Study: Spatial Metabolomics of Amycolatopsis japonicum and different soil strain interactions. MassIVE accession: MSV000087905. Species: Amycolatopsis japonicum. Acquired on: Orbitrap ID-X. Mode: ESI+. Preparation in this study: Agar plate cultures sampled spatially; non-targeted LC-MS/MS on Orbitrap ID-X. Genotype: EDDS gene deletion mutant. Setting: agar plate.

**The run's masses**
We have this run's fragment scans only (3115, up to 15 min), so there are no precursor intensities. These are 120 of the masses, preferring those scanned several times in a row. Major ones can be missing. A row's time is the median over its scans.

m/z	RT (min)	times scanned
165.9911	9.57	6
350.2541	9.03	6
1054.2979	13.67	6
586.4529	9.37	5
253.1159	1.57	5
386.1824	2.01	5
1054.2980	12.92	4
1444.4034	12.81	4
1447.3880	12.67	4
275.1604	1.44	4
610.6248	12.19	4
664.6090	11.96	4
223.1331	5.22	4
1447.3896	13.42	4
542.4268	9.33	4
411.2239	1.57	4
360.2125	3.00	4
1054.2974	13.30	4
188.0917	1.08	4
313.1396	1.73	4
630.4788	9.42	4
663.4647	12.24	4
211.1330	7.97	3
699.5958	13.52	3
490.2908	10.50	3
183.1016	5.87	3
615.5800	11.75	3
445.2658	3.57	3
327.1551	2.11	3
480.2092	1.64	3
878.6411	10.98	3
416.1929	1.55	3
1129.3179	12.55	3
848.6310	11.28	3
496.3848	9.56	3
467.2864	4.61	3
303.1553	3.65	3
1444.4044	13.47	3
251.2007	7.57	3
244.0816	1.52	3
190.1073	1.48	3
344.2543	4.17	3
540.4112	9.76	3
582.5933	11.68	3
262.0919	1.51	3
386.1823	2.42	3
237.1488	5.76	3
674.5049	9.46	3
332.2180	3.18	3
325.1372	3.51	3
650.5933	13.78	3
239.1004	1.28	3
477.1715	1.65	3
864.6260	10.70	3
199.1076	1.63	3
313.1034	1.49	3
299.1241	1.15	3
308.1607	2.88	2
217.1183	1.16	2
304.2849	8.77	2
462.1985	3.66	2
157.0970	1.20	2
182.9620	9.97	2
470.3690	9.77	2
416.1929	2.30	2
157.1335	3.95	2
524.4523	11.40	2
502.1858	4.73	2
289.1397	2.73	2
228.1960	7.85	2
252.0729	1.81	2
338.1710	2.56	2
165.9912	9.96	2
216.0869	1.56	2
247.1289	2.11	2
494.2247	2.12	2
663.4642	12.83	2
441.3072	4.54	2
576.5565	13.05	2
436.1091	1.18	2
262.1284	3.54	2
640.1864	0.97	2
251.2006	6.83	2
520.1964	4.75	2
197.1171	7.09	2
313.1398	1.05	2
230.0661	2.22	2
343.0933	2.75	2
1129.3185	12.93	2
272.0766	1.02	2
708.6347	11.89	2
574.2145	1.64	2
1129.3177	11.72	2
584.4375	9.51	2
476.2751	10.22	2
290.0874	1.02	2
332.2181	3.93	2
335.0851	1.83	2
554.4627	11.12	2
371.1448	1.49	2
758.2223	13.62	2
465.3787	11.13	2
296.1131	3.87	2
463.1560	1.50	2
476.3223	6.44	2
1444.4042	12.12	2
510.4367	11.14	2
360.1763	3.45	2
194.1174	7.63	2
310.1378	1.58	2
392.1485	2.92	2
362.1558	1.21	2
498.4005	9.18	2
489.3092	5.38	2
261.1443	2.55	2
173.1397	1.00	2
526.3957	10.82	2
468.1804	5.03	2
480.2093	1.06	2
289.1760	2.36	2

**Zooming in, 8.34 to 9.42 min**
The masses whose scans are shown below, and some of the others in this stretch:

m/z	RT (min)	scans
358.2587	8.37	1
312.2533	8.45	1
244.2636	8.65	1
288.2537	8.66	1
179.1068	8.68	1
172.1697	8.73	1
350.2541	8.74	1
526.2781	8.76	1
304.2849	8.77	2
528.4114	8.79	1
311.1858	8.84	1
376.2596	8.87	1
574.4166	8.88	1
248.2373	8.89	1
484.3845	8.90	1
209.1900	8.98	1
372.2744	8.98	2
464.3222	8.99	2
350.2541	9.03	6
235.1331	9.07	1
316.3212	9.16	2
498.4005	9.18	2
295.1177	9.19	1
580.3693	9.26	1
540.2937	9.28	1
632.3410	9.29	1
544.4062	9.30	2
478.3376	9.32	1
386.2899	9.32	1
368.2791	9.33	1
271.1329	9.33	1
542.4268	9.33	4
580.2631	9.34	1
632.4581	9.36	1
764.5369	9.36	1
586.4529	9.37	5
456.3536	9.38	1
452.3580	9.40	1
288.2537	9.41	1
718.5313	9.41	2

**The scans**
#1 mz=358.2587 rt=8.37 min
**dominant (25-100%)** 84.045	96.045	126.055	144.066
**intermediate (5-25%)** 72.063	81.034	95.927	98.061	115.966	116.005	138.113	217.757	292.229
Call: The ion is C19H36NO5+. Confidence 1.00.
Assigned peaks: m/z 126.055 C6H8NO2+; m/z 98.061 C5H8NO+; m/z 96.045 C5H6NO+; m/z 84.045 C4H6NO+; m/z 81.034 C5H5O+

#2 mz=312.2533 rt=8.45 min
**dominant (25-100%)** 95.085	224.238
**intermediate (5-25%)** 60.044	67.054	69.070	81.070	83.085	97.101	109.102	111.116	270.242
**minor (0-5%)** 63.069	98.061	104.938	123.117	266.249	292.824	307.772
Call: C18H34NO3+; most likely C18H33NO3 as [M+H]+. No structure assigned. Confidence 0.73. Class: Carboxylic acids and derivatives.
Chance of each structure for C18H33NO3 [M+H]+: CCCCCCC=CCCCCCCC(NC(C)=O)C(=O)O (in silico), p=0.16; not listed, p=0.84
Assigned peaks: m/z 270.242 C16H32NO2+ (C2H2O lost); m/z 224.238 C15H30N+ (C3H4O3 lost); m/z 123.117 C9H15+; m/z 111.116 C8H15+; m/z 98.061 C5H8NO+; m/z 97.101 C7H13+; m/z 95.085 C7H11+; m/z 83.085 C6H11+; m/z 81.070 C6H9+; m/z 69.070 C5H9+; m/z 67.054 C5H7+; m/z 60.044 C2H6NO+

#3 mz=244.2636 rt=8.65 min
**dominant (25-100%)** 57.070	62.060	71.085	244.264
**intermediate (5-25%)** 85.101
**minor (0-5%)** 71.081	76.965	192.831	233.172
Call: C15H34NO+; most likely C15H33NO as [M+H]+. No structure assigned. Confidence 0.96.
Chance of each structure for C15H33NO [M+H]+: 2-(tridecan-2-ylamino)ethanol, CCCCCCCCCCCC(C)NCCO, p=0.15; not listed, p=0.85
Assigned peaks: m/z 244.264 C15H34NO+ (precursor); m/z 85.101 C6H13+; m/z 71.085 C5H11+; m/z 62.060 C2H8NO+; m/z 57.070 C4H9+

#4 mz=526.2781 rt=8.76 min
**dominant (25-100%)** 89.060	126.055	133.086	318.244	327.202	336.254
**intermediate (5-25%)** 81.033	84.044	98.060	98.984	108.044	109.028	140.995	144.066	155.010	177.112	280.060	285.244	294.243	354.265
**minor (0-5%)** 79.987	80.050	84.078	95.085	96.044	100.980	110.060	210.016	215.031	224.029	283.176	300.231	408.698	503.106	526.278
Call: Low-mass fragments fit 144.066 C6H10NO3+, 133.086 C6H13O3+, 126.055 C6H8NO2+, 109.028 C6H5O2+, 108.044 C6H6NO+, 98.060 C5H8NO+, 89.060 C4H9O2+, 84.044 C4H6NO+, 81.033 C5H5O+. No confident formula. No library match.

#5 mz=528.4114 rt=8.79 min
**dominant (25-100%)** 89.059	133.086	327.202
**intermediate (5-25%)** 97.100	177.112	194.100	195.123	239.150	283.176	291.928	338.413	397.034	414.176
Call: C26H58NO9+; most likely C26H54O9 as [M+NH4]+. No structure assigned. Confidence 0.94.
Chance of each structure for C26H54O9 [M+NH4]+: CCCCCCCCCCC(O)COCCOCCOCCOCCOCCOCCOCCO, p=0.15; OCCCCCCCCCCCCOCCOCCOCCOCCOCCOCCOCCO (in silico), p=0.05; CCCCCCCCCCCC(O)OCCOCCOCCOCCOCCOCCOCCO (in silico), p=0.03; not listed, p=0.77
Assigned peaks: m/z 195.123 C8H19O5+; m/z 177.112 C8H17O4+; m/z 133.086 C6H13O3+; m/z 97.100 C7H13+; m/z 89.059 C4H9O2+

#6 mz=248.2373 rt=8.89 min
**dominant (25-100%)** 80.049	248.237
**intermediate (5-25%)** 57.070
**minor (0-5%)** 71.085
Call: Likely 1-dodecylpyridin-1-ium, CCCCCCCCCCCC[n+]1ccccc1 or a close isomer (C17H30N, [M]+). Confidence 0.74. Class: Pyridines and derivatives.
Assigned peaks: m/z 248.237 C17H30N+ (precursor); m/z 80.049 C5H6N+; m/z 57.070 C4H9+

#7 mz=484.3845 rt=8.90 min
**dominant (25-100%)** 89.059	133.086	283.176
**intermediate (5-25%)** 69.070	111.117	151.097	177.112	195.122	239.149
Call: C24H54NO8+; most likely C24H50O8 as [M+NH4]+. No structure assigned. Confidence 0.97.
Chance of each structure for C24H50O8 [M+NH4]+: OCCCCCCCCCCCCOCCOCCOCCOCCOCCOCCO, p=0.26; CCCCCCCCCCC(O)COCCOCCOCCOCCOCCOCCO, p=0.06; not listed, p=0.68
Assigned peaks: m/z 239.149 C10H23O6+; m/z 195.122 C8H19O5+; m/z 177.112 C8H17O4+; m/z 151.097 C6H15O4+; m/z 133.086 C6H13O3+; m/z 111.117 C8H15+; m/z 89.059 C4H9O2+; m/z 69.070 C5H9+

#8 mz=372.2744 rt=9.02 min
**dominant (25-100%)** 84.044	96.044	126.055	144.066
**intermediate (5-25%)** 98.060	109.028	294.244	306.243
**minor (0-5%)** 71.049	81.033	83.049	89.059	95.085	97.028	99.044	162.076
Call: The ion is C20H38NO5+. Confidence 1.00.
Assigned peaks: m/z 306.243 C19H32NO2+; m/z 144.066 C6H10NO3+; m/z 126.055 C6H8NO2+; m/z 109.028 C6H5O2+; m/z 98.060 C5H8NO+; m/z 97.028 C5H5O2+; m/z 96.044 C5H6NO+; m/z 95.085 C7H11+; m/z 84.044 C4H6NO+

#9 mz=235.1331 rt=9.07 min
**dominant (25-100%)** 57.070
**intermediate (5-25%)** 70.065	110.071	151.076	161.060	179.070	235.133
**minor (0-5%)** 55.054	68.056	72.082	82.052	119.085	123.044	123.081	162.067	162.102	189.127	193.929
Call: The ion is C14H19O3+. Confidence 1.00.
Assigned peaks: m/z 235.133 C14H19O3+ (precursor); m/z 179.070 C10H11O3+ (C4H8 lost); m/z 161.060 C10H9O2+ (C4H10O lost); m/z 151.076 C9H11O2+ (C5H8O lost); m/z 57.070 C4H9+

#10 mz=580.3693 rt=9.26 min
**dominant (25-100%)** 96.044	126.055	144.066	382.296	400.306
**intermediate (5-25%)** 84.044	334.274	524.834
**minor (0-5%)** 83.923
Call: C28H54NO11+; most likely C28H53NO11 as [M+H]+. No structure assigned. Confidence 0.99.
Chance of each structure for C28H53NO11 [M+H]+: CCCCCCCCCCCCCCCC(=O)NC1C(OC2OC(CO)C(O)C(O)C2O)OC(CO)C(O)C1O (in silico), p=0.09; CCCCCCCCCCCCCCCC(=O)NC1C(O)OC(CO)C(OC2OC(CO)C(O)C(O)C2O)C1O (in silico), p=0.07; CCCCCCCCCCCCCCCC(=O)NC1C(OC2C(O)C(O)C(O)C(O)C2O)OC(CO)C(O)C1O (in silico), p=0.03; not listed, p=0.81
Assigned peaks: m/z 400.306 C22H42NO5+; m/z 382.296 C22H40NO4+; m/z 144.066 C6H10NO3+; m/z 126.055 C6H8NO2+; m/z 96.044 C5H6NO+; m/z 84.044 C4H6NO+

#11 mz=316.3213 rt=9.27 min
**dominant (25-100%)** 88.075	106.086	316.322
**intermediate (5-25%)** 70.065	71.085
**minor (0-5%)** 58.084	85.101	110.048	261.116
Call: The ion is C19H42NO2+. Confidence 1.00.
Assigned peaks: m/z 316.322 C19H42NO2+ (precursor); m/z 85.101 C6H13+; m/z 71.085 C5H11+

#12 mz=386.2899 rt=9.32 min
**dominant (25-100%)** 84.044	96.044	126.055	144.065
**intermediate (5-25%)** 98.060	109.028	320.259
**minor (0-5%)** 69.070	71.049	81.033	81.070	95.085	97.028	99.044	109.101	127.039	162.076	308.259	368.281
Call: The ion is C21H40NO5+. Confidence 1.00.
Assigned peaks: m/z 320.259 C20H34NO2+; m/z 162.076 C6H12NO4+; m/z 144.065 C6H10NO3+; m/z 126.055 C6H8NO2+; m/z 109.028 C6H5O2+; m/z 98.060 C5H8NO+; m/z 96.044 C5H6NO+; m/z 84.044 C4H6NO+

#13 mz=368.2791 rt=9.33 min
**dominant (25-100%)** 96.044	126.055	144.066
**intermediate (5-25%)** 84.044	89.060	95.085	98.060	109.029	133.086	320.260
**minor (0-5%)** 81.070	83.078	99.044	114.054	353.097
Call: The ion is C21H38NO4+. Confidence 0.96.
Assigned peaks: m/z 144.066 C6H10NO3+; m/z 126.055 C6H8NO2+; m/z 109.029 C6H5O2+; m/z 98.060 C5H8NO+; m/z 96.044 C5H6NO+; m/z 95.085 C7H11+; m/z 84.044 C4H6NO+

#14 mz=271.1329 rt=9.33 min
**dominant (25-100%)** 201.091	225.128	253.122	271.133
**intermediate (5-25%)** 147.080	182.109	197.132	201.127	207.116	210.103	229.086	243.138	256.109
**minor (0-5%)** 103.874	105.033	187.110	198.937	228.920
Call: The ion is C17H19O3+. Confidence 0.99.
Assigned peaks: m/z 271.133 C17H19O3+ (precursor); m/z 256.109 C16H16O3+•; m/z 253.122 C17H17O2+ (H2O lost); m/z 243.138 C16H19O2+ (CO lost); m/z 229.086 C14H13O3+ (C3H6 lost); m/z 225.128 C16H17O+ (CH2O2 lost); m/z 210.103 C15H14O+•; m/z 207.116 C16H15+ (CH2O2 + H2O lost); m/z 201.127 C14H17O+ (C3H2O2 lost); m/z 201.091 C13H13O2+ (C4H6O lost); m/z 197.132 C15H17+ (C2H2O3 lost); m/z 182.109 C14H14+•; m/z 147.080 C10H11O+; m/z 105.033 C7H5O+

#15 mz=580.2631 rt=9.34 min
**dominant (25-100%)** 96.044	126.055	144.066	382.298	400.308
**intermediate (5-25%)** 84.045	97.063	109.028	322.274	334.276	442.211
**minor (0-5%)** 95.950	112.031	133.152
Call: Low-mass fragments fit 144.066 C6H10NO3+, 126.055 C6H8NO2+, 109.028 C6H5O2+, 96.044 C5H6NO+, 84.045 C4H6NO+. No confident formula. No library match.

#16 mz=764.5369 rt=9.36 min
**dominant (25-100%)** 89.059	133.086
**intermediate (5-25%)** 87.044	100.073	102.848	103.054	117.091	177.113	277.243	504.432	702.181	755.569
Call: Best ion formula, uncertain: C36H78NO15+. Confidence 0.65.
Chance of each structure for C36H74O15 [M+NH4]+: CCCCCCCCOCCOCCOCCOCCOCCOCCOCCOCCOCCOCCOCCOCCOCCOCCO, p=0.43; not listed, p=0.57
Assigned peaks: m/z 177.113 C8H17O4+; m/z 133.086 C6H13O3+; m/z 117.091 C6H13O2+; m/z 103.054 C8H7+; m/z 89.059 C4H9O2+; m/z 87.044 C4H7O2+

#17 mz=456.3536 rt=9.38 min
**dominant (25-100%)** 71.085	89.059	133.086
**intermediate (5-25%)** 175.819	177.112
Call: C22H50NO8+; most likely C22H46O8 as [M+NH4]+. No structure assigned. Confidence 0.71.
Chance of each structure for C22H46O8 [M+NH4]+: CCCCCCCCOCCOCCOCCOCCOCCOCCOCCO, p=0.37; not listed, p=0.63
Assigned peaks: m/z 177.112 C8H17O4+; m/z 133.086 C6H13O3+; m/z 89.059 C4H9O2+; m/z 71.085 C5H11+

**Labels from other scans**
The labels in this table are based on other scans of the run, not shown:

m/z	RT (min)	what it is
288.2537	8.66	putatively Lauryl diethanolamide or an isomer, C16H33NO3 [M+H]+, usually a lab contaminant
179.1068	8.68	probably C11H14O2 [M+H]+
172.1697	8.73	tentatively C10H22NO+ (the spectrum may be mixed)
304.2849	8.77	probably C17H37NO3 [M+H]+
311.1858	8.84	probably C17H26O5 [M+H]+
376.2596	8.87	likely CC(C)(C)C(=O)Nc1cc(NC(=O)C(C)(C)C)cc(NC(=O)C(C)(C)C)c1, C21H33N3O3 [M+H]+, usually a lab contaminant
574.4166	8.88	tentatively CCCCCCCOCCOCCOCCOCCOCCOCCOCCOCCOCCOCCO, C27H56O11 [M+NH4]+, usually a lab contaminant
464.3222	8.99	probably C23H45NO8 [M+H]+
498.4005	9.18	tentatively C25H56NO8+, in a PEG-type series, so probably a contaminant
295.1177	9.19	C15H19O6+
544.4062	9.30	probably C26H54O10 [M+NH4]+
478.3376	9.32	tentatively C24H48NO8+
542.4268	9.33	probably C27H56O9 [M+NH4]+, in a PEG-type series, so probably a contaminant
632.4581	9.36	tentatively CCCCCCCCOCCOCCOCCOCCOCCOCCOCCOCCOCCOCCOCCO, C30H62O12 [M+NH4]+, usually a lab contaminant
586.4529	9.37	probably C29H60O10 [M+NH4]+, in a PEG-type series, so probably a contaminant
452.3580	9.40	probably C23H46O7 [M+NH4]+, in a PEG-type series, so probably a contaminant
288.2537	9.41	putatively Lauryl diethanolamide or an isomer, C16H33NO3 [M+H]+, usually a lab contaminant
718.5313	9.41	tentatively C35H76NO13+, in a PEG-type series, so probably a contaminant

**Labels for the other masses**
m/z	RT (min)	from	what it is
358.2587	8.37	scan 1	C19H36NO5+
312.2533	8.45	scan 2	probably C18H33NO3 [M+H]+
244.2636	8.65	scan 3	probably C15H33NO [M+H]+
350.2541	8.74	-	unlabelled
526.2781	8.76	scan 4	unlabelled
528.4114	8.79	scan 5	probably C26H54O9 [M+NH4]+
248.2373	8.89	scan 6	likely 1-dodecylpyridin-1-ium or an isomer, C17H30N [M]+, usually a lab contaminant
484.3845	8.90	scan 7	probably C24H50O8 [M+NH4]+
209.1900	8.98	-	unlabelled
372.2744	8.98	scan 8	C20H38NO5+
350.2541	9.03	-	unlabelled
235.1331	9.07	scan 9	C14H19O3+
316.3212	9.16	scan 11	C19H42NO2+
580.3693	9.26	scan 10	probably C28H53NO11 [M+H]+
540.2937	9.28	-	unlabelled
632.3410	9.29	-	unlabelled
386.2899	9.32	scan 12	C21H40NO5+
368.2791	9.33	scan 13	C21H38NO4+
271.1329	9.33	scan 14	C17H19O3+
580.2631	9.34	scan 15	unlabelled
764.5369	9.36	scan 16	tentatively C36H78NO15+
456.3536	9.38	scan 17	probably C22H46O8 [M+NH4]+